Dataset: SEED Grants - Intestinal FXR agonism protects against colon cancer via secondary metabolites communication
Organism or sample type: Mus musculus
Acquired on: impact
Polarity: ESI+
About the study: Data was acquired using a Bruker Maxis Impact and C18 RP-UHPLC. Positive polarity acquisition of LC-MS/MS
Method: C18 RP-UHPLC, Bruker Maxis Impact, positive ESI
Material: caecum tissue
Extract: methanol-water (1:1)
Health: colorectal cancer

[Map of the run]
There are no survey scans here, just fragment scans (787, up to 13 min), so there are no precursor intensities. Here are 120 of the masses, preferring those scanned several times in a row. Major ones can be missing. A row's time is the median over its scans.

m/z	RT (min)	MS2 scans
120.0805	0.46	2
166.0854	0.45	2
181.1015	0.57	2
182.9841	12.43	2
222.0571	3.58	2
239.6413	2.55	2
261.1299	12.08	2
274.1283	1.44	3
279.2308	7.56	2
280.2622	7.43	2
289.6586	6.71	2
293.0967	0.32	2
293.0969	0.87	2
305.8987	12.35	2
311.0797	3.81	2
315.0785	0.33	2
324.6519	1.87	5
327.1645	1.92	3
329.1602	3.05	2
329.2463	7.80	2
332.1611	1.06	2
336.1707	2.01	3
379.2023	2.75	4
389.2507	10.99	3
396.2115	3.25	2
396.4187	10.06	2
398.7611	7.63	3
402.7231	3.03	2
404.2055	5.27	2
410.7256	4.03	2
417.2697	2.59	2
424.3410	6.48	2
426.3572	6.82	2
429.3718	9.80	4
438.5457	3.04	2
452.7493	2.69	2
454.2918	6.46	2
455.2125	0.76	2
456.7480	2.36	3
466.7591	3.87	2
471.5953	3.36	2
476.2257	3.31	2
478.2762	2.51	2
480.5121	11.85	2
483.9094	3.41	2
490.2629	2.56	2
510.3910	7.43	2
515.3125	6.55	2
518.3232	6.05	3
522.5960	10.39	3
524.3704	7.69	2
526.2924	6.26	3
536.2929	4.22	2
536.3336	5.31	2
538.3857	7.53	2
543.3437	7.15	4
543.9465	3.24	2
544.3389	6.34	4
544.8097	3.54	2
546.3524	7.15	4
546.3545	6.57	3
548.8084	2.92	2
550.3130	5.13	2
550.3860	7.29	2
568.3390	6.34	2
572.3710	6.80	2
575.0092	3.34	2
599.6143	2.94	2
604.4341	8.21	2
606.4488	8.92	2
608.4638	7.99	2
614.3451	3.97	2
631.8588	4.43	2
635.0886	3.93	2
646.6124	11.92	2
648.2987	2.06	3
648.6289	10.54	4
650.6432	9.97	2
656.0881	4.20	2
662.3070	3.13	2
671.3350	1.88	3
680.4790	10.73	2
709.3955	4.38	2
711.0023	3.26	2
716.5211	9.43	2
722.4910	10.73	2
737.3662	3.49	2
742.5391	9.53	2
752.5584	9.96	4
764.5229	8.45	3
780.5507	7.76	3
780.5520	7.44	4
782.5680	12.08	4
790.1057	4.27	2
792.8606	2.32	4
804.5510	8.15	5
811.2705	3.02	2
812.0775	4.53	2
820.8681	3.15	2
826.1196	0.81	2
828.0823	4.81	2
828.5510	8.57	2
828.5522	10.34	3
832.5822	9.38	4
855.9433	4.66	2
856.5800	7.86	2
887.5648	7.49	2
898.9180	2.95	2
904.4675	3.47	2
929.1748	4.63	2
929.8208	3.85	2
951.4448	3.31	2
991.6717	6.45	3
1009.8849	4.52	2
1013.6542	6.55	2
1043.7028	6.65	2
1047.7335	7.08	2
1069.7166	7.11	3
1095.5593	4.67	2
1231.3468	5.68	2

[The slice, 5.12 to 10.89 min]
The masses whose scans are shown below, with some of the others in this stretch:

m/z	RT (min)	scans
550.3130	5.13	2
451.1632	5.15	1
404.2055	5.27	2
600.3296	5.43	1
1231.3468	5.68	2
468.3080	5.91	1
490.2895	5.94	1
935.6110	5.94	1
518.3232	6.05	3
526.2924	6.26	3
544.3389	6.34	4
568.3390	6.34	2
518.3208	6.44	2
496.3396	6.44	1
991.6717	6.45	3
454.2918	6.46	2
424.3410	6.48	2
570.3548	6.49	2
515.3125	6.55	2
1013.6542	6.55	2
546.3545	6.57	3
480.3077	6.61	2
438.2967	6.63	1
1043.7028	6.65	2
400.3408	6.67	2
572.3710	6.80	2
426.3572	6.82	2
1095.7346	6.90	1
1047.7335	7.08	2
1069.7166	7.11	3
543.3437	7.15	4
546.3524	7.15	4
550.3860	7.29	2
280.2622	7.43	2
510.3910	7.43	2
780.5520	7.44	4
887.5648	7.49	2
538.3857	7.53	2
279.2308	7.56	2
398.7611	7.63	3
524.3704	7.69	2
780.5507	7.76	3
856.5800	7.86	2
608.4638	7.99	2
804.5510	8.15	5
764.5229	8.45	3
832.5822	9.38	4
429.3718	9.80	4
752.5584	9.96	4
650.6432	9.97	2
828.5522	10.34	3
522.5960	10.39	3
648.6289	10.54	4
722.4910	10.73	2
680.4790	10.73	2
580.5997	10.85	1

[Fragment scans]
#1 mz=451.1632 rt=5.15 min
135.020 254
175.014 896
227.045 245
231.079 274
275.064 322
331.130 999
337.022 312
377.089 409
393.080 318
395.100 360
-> Neutral losses: C4H8 to 395.100. Formula: undetermined. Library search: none.

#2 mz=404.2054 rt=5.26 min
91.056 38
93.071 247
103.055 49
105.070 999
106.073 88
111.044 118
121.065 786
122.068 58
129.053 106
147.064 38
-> Likely formula C22H26O6 ([M+NH4]+, ion C22H30NO6+).
Peaks: 103.055: C8H7+; 105.070: C8H9+; 111.044: C6H7O2+; 121.065: C8H9O+
Possible structures for C22H26O6 [M+NH4]+ (probability): 47% Cc1ccc(C2OC3COC(c4ccc(C)cc4)OC3C(C(O)CO)O2)cc1; 9% Cc1ccc(C2OCC(C(O)C(O)C3COC(c4ccc(C)cc4)O3)O2)cc1; 4% Cc1ccccc1C1OC2COC(c3ccccc3C)OC2C(C(O)CO)O1; 3% Cc1ccc(C2OCC(C3OC(c4ccc(C)cc4)OC3C(O)CO)O2)cc1; 37% other

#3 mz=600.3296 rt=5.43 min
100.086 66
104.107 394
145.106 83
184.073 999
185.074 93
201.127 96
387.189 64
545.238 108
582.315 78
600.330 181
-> Ion formula probably C30H51NO9P+. Likely class: Glycerophospholipids.
Peaks: 104.107: C5H14NO+; 184.073: C5H15NO4P+; 201.127: C14H17O+; 582.315: C30H49NO8P+ loss of H2O; 600.330: precursor

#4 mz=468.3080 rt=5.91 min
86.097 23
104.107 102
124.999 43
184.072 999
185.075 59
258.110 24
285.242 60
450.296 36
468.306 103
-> lysophosphatidylcholine; LPC 14:0; C22H46NO7P; [M+H]+. The spectrum gives chain length, not branching or attachment site.
Peaks: 104.107: C5H14NO+; 124.999: C2H6O4P+; 184.072: C5H15NO4P+; 285.242: C17H33O3+; 468.306: precursor

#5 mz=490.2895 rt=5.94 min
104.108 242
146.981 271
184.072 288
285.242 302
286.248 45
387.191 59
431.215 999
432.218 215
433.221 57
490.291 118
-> Comes out with scan 4, and together they fit one molecule, C22H46NO7P, as [M+H]+ there and [M+Na]+ here. Tentative: LPC 14:0 (C22H46NO7P, [M+Na]+).
Peaks: 104.108: C5H14NO+; 146.981: C2H5NaO4P+; 285.242: C17H33O3+; 387.191: C17H33NaO6P+; 431.215: C19H37NaO7P+ loss of C3H9N; 490.291: precursor

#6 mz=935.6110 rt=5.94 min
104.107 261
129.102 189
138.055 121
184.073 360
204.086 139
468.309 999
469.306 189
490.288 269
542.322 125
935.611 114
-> Comes out with scan 4, and the two masses fit one molecule, C22H46NO7P, as [M+H]+ there and [2M+H]+ here. Tentatively the lipid LPC 14:0 (C22H46NO7P, [2M+H]+). This ion alone may not settle the call.
Peaks: 104.107: C5H14NO+; 129.102: C6H13N2O+; 138.055: C7H8NO2+; 184.073: C5H15NO4P+; 204.086: C8H14NO5+; 935.611: precursor

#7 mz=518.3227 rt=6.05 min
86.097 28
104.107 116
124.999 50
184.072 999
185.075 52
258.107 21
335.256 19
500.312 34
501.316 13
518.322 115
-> Lipid: LPC 18:3 (C26H48NO7P, [M+H]+).
Peaks: 104.107: C5H14NO+; 124.999: C2H6O4P+; 184.072: C5H15NO4P+; 518.322: precursor

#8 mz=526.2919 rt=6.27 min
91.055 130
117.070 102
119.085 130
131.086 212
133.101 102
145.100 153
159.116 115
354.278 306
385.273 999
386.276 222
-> Composition C27H45NO7P+; not identified further. Likely class: Glycerophospholipids.
Peaks: 117.070: C9H9+; 119.085: C9H11+; 131.086: C10H11+; 133.101: C10H13+; 145.100: C11H13+; 159.116: C12H15+; 385.273: C25H37O3+

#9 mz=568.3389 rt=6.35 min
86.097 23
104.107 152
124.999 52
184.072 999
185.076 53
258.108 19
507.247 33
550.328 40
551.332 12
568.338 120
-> [M+H]+ of LPC 22:6, C30H50NO7P (rule-based lipid annotation).
Peaks: 104.107: C5H14NO+; 124.999: C2H6O4P+; 184.072: C5H15NO4P+; 550.328: C30H49NO6P+ loss of H2O; 568.338: precursor

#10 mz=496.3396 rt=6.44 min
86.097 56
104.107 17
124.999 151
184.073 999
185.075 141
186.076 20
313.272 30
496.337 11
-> Composition C24H51NO7P+; not identified further.
Peaks: 86.097: C5H12N+; 124.999: C2H6O4P+; 184.073: C5H15NO4P+; 496.337: precursor

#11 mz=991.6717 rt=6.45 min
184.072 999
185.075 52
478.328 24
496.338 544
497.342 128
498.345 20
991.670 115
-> Composition C48H101N2O14P2+; not identified further. Likely class: Glycerophospholipids.
Peaks: 184.072: C5H15NO4P+; 496.338: C24H51NO7P+; 991.670: precursor

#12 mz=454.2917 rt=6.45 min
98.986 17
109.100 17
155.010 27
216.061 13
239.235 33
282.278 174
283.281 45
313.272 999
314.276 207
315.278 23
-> LPE 16:0, C21H44NO7P, [M+H]+; lysophosphatidylethanolamine by its class-specific fragments.
Peaks: 282.278: C18H36NO+; 313.272: C19H37O3+

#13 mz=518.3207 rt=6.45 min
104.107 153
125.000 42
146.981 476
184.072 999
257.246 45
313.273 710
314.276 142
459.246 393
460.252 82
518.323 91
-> Composition C24H50NNaO7P+; not identified further. Likely class: Glycerophospholipids.
Peaks: 104.107: C5H14NO+; 146.981: C2H5NaO4P+; 257.246: C16H33O2+; 313.273: C19H37O3+; 459.246: C21H41NaO7P+ loss of C3H9N; 518.323: precursor

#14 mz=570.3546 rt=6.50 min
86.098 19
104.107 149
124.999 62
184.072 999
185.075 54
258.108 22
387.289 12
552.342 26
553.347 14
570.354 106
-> Level 3: LPC 22:5 | C30H52NO7P | [M+H]+.
Peaks: 104.107: C5H14NO+; 124.999: C2H6O4P+; 184.072: C5H15NO4P+; 570.354: precursor

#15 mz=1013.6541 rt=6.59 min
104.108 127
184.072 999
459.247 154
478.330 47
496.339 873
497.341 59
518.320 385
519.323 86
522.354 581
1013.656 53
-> Composition C48H100N2NaO14P2+; not identified further. Likely class: Glycerophospholipids.
Peaks: 104.108: C5H14NO+; 518.320: C24H50NNaO7P+; 1013.656: precursor

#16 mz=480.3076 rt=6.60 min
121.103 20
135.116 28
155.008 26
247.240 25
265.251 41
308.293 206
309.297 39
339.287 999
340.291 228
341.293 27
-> lysophosphatidylethanolamine; LPE 18:1; C23H46NO7P; [M+H]+. The chain is known only by its carbons and double bonds.
Peaks: 265.251: C18H33O+; 308.293: C20H38NO+; 339.287: C21H39O3+

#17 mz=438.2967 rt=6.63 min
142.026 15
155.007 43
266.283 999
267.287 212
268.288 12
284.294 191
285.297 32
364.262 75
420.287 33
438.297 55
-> Tentative: LPE O-16:1 (C21H44NO6P, [M+H]+). Compound class: ether lysophosphatidylethanolamine.
Peaks: 142.026: C2H9NO4P+; 266.283: C18H36N+; 284.294: C18H38NO+; 364.262: C18H39NO4P+ loss of C3H6O2; 420.287: C21H43NO5P+ loss of H2O; 438.297: precursor

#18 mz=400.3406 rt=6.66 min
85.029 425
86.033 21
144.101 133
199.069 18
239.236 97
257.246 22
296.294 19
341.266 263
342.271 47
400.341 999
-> CAR 16:0, C23H45NO4, [M+H]+; acylcarnitine by its class-specific fragments. Branching and the place of the chain on the backbone are not determined.
Peaks: 144.101: C7H14NO2+; 239.236: C16H31O+; 296.294: C19H38NO+; 400.341: precursor

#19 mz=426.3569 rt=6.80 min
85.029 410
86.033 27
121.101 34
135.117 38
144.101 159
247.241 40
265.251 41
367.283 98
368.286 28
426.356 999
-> acylcarnitine; CAR 18:1; C25H47NO4; [M+H]+.
Peaks: 85.029: C4H5O2+; 121.101: C9H13+; 135.117: C10H15+; 144.101: C7H14NO2+; 247.241: C18H31+; 367.283: C22H39O4+ loss of C3H9N; 426.356: precursor

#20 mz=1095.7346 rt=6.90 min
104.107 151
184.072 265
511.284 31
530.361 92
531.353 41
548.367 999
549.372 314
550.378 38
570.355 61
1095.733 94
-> Composition C56H109N2O14P2+; not identified further. This ion alone may not settle the call. Some main peaks are unassigned, so the spectrum may be mixed.

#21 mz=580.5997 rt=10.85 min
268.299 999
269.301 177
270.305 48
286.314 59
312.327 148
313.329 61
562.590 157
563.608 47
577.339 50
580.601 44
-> Neutral losses: H2O to 562.590. Tentative formulas, best first: C38H78NO2+, score 0.85. If right, neutral C38H77NO2, [M+H]+. Assuming C38H78NO2+: fragments: 562.590 C38H76NO+, 268.299 C18H38N+. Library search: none.

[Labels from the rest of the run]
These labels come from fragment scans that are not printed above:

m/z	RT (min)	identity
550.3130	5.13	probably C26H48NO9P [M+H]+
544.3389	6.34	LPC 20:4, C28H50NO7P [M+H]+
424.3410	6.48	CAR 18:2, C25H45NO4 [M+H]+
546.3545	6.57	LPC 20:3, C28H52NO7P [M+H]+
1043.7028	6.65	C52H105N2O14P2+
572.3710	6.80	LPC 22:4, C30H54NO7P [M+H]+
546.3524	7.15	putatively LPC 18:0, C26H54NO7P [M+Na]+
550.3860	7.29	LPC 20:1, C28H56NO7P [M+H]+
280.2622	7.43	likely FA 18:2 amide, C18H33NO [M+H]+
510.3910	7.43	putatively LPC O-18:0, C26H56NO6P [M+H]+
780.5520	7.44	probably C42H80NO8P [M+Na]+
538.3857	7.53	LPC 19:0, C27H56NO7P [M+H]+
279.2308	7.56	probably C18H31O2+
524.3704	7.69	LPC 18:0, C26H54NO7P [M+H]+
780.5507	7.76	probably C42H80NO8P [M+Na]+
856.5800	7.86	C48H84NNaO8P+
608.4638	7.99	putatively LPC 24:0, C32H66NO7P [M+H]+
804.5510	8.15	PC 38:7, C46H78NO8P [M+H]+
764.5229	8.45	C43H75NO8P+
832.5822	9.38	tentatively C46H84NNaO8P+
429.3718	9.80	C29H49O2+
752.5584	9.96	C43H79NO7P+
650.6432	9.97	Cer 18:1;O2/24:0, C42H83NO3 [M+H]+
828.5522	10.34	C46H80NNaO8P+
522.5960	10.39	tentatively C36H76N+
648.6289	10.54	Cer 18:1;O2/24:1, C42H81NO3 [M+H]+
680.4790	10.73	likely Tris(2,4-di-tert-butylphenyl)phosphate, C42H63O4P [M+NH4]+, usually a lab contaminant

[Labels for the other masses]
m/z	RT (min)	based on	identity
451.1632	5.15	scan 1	not assigned
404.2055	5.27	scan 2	probably C22H26O6 [M+NH4]+
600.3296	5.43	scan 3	tentatively C30H51NO9P+
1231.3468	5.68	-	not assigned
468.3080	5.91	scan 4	LPC 14:0, C22H46NO7P [M+H]+
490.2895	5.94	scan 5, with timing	probably [M+Na]+ of the molecule that gives 468.3080 (LPC 14:0)
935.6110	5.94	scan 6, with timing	probably [2M+H]+ of the molecule that gives 468.3080 (LPC 14:0)
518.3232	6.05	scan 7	LPC 18:3, C26H48NO7P [M+H]+
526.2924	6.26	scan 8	C27H45NO7P+
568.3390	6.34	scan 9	LPC 22:6, C30H50NO7P [M+H]+
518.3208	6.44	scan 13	C24H50NNaO7P+
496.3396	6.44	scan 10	C24H51NO7P+
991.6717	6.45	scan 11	C48H101N2O14P2+
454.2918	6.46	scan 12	LPE 16:0, C21H44NO7P [M+H]+
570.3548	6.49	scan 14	LPC 22:5, C30H52NO7P [M+H]+
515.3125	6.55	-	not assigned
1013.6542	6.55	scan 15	C48H100N2NaO14P2+
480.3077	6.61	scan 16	LPE 18:1, C23H46NO7P [M+H]+
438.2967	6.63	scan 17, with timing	tentatively LPE O-16:1 or an isomer, C21H44NO6P [M+H]+, though it may just be [M+K]+ of the molecule that gives 400.3408 (CAR 16:0)
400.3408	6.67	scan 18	CAR 16:0, C23H45NO4 [M+H]+
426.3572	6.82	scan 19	CAR 18:1, C25H47NO4 [M+H]+
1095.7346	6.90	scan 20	probably C56H109N2O14P2+ (the spectrum may be mixed)
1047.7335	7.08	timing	probably [2M+H]+ of the molecule that gives 546.3524 (putatively LPC 18:0)
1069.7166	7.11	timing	probably [2M+Na]+ of the molecule that gives 546.3524 (putatively LPC 18:0)
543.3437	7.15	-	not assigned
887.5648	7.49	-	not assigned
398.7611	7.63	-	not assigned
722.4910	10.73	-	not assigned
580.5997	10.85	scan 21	not assigned

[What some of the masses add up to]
- At 5.91 min, 3 masses probably come from one molecule, LPC 14:0 (C22H46NO7P): 468.3080 [M+H]+, 490.2895 [M+Na]+ and 935.6110 [2M+H]+.
- At 7.15 min, 3 masses probably come from one molecule, putatively LPC 18:0 (C26H54NO7P): 546.3524 [M+Na]+, 1047.7335 [2M+H]+ and 1069.7166 [2M+Na]+.